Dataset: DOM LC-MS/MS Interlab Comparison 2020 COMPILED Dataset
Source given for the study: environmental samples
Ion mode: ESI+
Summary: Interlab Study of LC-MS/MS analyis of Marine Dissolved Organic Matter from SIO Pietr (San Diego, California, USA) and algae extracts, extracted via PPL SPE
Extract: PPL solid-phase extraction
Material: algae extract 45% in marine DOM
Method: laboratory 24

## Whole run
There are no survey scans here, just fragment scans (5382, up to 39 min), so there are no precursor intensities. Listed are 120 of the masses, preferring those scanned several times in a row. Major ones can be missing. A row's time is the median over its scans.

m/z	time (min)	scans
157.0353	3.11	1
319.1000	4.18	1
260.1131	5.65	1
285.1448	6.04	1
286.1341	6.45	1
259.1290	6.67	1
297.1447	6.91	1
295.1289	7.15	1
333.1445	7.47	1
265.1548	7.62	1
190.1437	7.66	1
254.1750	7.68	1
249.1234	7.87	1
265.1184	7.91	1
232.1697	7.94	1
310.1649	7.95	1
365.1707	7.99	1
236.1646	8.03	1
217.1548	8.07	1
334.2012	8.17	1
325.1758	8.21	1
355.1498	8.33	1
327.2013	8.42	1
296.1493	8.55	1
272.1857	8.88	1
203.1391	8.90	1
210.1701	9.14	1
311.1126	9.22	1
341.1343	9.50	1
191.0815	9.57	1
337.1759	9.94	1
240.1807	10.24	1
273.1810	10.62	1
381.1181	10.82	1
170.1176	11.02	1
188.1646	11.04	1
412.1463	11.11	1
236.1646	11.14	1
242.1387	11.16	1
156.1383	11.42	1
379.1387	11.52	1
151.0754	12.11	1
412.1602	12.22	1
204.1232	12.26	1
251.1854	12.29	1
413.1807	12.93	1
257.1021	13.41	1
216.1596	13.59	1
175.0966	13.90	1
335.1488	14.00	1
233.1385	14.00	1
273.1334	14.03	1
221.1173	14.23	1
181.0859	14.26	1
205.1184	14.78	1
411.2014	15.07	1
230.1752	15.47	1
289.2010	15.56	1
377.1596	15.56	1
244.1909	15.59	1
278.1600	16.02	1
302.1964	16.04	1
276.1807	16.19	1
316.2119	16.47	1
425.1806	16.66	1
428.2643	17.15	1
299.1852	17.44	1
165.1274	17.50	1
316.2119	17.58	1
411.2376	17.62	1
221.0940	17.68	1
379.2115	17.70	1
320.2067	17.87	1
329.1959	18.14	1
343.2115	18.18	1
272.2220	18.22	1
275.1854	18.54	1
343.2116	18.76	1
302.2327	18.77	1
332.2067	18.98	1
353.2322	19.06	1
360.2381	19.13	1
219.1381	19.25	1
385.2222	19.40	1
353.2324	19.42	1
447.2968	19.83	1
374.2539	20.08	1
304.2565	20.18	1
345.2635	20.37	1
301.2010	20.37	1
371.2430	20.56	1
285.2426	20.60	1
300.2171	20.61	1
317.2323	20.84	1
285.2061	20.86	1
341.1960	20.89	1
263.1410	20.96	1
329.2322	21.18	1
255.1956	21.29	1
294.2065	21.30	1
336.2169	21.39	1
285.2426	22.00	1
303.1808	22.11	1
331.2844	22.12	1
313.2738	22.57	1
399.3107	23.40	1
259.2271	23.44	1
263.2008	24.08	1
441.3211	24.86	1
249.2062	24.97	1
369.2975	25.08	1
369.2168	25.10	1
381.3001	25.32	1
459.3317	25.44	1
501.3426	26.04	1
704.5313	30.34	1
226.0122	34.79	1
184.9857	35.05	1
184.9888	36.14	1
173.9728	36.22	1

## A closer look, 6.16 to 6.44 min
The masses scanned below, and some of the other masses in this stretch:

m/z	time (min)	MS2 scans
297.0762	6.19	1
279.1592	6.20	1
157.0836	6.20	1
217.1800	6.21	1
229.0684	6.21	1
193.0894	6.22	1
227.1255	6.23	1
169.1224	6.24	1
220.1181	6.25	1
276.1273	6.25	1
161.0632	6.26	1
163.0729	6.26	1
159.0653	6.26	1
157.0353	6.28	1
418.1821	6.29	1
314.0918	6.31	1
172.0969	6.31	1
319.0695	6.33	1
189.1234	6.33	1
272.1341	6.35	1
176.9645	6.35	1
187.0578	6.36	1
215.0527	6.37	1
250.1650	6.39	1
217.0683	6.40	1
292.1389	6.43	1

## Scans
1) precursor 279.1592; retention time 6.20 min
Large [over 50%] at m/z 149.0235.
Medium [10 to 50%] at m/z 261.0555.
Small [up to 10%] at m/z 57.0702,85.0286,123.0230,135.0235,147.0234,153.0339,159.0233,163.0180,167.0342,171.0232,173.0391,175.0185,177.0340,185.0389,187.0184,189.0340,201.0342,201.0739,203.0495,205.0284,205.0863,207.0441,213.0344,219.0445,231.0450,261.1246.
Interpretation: Likely formula C16H22O4 ([M+H]+, ion C16H23O4+).
Fragment ions: 149.0235 C8H5O3+; 57.0702 C4H9+

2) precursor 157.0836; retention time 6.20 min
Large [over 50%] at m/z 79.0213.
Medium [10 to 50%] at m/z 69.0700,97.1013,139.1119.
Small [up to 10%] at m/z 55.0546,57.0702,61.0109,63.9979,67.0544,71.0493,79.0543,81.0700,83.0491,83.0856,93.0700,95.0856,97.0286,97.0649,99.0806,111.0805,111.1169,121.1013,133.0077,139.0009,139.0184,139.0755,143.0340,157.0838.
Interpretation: Likely formula C6H14O3 ([M+Na]+, ion C6H14NaO3+). Some main peaks are unassigned, so the spectrum may be mixed.

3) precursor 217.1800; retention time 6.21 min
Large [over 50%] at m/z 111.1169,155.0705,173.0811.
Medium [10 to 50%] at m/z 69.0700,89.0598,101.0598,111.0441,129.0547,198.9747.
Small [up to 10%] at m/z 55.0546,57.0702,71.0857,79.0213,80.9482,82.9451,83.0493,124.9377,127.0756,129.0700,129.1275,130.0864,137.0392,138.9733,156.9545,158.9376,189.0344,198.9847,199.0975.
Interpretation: Likely formula C12H24O3 ([M+H]+, ion C12H25O3+).

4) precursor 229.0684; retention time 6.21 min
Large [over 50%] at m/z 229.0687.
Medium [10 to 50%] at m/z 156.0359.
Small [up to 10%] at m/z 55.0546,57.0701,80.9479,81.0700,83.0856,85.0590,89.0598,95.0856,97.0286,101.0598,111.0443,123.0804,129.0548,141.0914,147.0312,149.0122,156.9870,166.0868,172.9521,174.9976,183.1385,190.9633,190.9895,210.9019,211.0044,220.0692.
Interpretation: Tentative composition C8H14NaO6+. This scan alone may not settle the call.

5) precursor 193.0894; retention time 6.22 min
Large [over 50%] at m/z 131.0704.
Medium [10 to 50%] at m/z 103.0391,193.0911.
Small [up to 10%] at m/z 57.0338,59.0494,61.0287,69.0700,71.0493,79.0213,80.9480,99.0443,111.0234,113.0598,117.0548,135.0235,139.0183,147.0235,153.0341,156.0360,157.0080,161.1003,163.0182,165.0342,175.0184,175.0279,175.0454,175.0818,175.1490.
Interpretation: Tentative composition C8H17O3S+.
Fragment ions: 193.0911 precursor; 131.0704 C6H11O3+; 113.0598 C6H9O2+; 103.0391 C4H7O3+; 79.0213 C2H7OS+; 71.0493 C4H7O+; 59.0494 C3H7O+; 57.0338 C3H5O+

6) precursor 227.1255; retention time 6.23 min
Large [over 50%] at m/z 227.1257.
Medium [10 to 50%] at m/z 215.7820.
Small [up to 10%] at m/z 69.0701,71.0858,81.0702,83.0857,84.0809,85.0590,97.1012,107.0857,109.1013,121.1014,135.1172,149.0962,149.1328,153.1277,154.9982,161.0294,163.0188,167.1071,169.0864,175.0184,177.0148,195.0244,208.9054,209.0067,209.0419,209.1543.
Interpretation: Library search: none. No confident formula. Low-mass fragments fit 169.0864 C9H13O3+, 97.1012 C7H13+, 84.0809 C5H10N+, 83.0857 C6H11+, 71.0858 C5H11+, 69.0701 C5H9+.

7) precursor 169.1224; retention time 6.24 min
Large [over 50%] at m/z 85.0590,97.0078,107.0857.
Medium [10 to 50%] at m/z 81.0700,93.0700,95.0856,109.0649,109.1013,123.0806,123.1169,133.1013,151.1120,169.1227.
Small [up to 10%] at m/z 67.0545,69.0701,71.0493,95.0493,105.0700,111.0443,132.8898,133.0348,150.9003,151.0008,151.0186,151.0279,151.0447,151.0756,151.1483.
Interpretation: Likely formula C10H16O2 ([M+H]+, ion C10H17O2+).
Fragment ions: 169.1227 precursor; 151.1120 C10H15O+; 133.1013 C10H13+; 123.1169 C9H15+; 123.0806 C8H11O+; 111.0443 C6H7O2+; 109.1013 C8H13+; 109.0649 C7H9O+; 107.0857 C8H11+; 105.0700 C8H9+; 95.0856 C7H11+; 95.0493 C6H7O+; 93.0700 C7H9+; 81.0700 C6H9+; 71.0493 C4H7O+; 69.0701 C5H9+; 67.0545 C5H7+

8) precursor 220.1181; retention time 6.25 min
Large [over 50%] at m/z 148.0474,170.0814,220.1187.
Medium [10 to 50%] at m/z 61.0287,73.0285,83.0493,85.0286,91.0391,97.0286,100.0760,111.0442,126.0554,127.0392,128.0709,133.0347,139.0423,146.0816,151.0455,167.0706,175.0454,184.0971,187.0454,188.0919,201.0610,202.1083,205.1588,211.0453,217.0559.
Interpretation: Likely formula C9H17NO5 ([M+H]+, ion C9H18NO5+).
Fragment ions: 220.1187 precursor; 202.1083 C9H16NO4+; 188.0919 C8H14NO4+; 184.0971 C9H14NO3+; 170.0814 C8H12NO3+; 167.0706 C9H11O3+; 146.0816 C6H12NO3+; 128.0709 C6H10NO2+; 127.0392 C6H7O3+; 126.0554 C6H8NO2+; 111.0442 C6H7O2+; 100.0760 C5H10NO+; 97.0286 C5H5O2+; 91.0391 C3H7O3+; 85.0286 C4H5O2+; 83.0493 C5H7O+; 73.0285 C3H5O2+; 61.0287 C2H5O2+

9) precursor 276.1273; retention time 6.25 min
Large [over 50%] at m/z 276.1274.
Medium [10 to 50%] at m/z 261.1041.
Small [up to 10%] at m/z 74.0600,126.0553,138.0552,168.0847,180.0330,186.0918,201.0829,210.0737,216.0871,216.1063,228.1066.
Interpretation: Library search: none. No confident formula. Neutral losses: C2H4O2 to 216.1063. Low-mass fragments fit 126.0553 C6H8NO2+, 74.0600 C3H8NO+.

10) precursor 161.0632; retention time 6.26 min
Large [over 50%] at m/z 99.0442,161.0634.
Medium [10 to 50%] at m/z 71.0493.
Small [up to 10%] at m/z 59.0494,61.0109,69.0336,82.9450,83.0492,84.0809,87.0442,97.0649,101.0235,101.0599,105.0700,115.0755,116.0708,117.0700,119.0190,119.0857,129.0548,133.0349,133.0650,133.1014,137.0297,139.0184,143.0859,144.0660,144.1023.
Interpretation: Tentative composition C7H13O2S+. This spectrum alone may not be enough to confirm it.
Fragment ions: 161.0634 precursor; 101.0599 C5H9O2+; 99.0442 C5H7O2+; 87.0442 C4H7O2+; 71.0493 C4H7O+; 61.0109 C2H5S+

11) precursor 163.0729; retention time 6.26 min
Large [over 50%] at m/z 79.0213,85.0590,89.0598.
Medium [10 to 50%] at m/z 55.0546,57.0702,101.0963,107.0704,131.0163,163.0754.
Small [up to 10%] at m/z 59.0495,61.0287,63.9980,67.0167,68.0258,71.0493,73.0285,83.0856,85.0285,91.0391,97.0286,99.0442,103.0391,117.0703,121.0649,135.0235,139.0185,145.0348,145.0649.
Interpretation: Likely formula C10H10O2 ([M+H]+, ion C10H11O2+). Some main peaks are unassigned, so the spectrum may be mixed.

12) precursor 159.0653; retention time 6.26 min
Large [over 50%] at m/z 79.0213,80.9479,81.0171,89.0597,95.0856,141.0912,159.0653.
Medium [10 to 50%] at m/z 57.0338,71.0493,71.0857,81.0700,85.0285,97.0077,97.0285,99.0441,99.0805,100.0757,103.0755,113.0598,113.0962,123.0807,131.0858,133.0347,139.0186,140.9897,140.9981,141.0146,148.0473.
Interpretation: Likely formula C7H10O4 ([M+H]+, ion C7H11O4+).

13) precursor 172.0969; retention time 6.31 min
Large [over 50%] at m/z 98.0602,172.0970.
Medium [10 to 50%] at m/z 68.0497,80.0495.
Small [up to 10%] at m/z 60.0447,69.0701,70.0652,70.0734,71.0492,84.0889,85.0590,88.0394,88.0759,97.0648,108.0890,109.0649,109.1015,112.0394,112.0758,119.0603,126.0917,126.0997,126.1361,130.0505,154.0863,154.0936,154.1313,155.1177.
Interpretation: The ion is C8H14NO3+.
Fragment ions: 172.0970 precursor; 154.0863 C8H12NO2+; 98.0602 C5H8NO+; 80.0495 C5H6N+; 69.0701 C5H9+; 68.0497 C4H6N+

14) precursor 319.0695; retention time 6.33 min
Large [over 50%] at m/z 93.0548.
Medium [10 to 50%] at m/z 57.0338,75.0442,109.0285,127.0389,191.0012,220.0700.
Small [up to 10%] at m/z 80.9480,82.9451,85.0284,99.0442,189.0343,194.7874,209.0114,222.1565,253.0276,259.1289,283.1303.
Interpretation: Likely formula C9H18O10S ([M+H]+, ion C9H19O10S+). Class: Glycerolipids.
Ranked candidates for C9H18O10S [M+H]+: O=S(=O)(O)CC1OC(OCC(O)CO)C(O)C(O)C1O: 48%; O=S(=O)(O)CC1OC(OC(CO)CO)C(O)C(O)C1O: 12%; not listed: 40%
Fragment ions: 209.0114 C6H9O6S+; 191.0012 C6H7O5S+; 127.0389 C6H7O3+; 109.0285 C6H5O2+; 99.0442 C5H7O2+; 93.0548 C3H9O3+; 85.0284 C4H5O2+; 75.0442 C3H7O2+; 57.0338 C3H5O+

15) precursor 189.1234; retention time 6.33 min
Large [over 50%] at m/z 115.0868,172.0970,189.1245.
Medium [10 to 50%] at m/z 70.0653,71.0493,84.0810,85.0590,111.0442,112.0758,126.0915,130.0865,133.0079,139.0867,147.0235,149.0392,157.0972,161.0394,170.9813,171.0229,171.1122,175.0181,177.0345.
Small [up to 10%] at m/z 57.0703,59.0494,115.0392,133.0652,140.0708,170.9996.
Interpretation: Likely formula C8H16N2O3 ([M+H]+, ion C8H17N2O3+).
Fragment ions: 189.1245 precursor; 172.0970 C8H14NO3+; 171.1122 C8H15N2O2+; 157.0972 C7H13N2O2+; 140.0708 C7H10NO2+; 139.0867 C7H11N2O+; 130.0865 C6H12NO2+; 126.0915 C7H12NO+; 115.0868 C5H11N2O+; 115.0392 C5H7O3+; 112.0758 C6H10NO+; 111.0442 C6H7O2+; 84.0810 C5H10N+; 71.0493 C4H7O+; 70.0653 C4H8N+; 59.0494 C3H7O+; 57.0703 C4H9+

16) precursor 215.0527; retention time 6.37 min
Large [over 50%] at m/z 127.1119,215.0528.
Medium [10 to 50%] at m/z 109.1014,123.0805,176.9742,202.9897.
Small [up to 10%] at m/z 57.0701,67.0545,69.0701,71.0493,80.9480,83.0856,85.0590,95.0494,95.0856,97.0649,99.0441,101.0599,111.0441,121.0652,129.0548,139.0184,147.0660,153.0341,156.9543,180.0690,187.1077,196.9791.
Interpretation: Likely formula C7H12O6 ([M+Na]+, ion C7H12NaO6+).

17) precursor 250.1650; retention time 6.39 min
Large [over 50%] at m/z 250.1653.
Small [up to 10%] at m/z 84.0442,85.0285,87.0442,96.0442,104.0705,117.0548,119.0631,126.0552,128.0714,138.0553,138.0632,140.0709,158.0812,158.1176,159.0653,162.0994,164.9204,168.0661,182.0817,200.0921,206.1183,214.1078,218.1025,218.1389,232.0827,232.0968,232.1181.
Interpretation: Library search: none. No confident formula. Neutral losses: CH4O to 218.1389. Low-mass fragments fit 158.1176 C8H16NO2+, 117.0548 C5H9O3+, 104.0705 C4H10NO2+, 87.0442 C4H7O2+.

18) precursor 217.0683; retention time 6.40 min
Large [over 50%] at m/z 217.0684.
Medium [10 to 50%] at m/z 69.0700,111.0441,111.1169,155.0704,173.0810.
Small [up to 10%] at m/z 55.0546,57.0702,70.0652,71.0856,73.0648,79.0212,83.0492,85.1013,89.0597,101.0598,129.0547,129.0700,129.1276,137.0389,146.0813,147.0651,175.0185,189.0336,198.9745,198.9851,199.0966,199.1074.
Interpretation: Tentative composition C7H14NaO6+. Another ion of the same compound would help confirm this.

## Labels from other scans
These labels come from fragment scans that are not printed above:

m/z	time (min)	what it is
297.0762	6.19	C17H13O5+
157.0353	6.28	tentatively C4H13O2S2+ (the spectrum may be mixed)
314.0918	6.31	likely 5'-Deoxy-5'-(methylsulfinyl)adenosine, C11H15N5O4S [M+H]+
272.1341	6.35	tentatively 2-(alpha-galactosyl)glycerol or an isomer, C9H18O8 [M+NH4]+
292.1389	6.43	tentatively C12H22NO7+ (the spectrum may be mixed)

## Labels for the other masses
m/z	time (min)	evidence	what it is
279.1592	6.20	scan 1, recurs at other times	probably C16H22O4 [M+H]+ (perhaps background, or a peak's tail)
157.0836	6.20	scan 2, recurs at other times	probably C6H14O3 [M+Na]+ (the spectrum may be mixed) (perhaps background, or a peak's tail)
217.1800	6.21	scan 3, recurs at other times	probably C12H24O3 [M+H]+ (perhaps background, or a peak's tail)
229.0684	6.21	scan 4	tentatively C8H14NaO6+
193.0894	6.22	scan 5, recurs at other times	tentatively C8H17O3S+ (perhaps background, or a peak's tail)
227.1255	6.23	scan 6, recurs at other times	not assigned (perhaps background, or a peak's tail)
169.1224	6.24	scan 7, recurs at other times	probably C10H16O2 [M+H]+ (perhaps background, or a peak's tail)
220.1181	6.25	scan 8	probably C9H17NO5 [M+H]+
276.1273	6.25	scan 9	not assigned
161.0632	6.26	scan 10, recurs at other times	tentatively C7H13O2S+ (perhaps background, or a peak's tail)
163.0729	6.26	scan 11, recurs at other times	probably C10H10O2 [M+H]+ (the spectrum may be mixed) (perhaps background, or a peak's tail)
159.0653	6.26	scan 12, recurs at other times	probably C7H10O4 [M+H]+ (perhaps background, or a peak's tail)
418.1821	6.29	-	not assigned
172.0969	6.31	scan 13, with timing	probably [M+H-NH3]+ of the molecule that gives 189.1234 (C8H16N2O3)
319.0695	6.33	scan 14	probably C9H18O10S [M+H]+
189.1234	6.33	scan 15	probably C8H16N2O3 [M+H]+
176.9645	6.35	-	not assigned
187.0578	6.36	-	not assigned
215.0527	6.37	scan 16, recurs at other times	probably C7H12O6 [M+Na]+ (perhaps background, or a peak's tail)
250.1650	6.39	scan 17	not assigned
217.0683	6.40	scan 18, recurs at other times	tentatively C7H14NaO6+ (perhaps background, or a peak's tail)

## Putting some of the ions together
- At 6.33 min, 2 masses probably come from one molecule, C8H16N2O3: 189.1234 [M+H]+ and 172.0969 [M+H-NH3]+.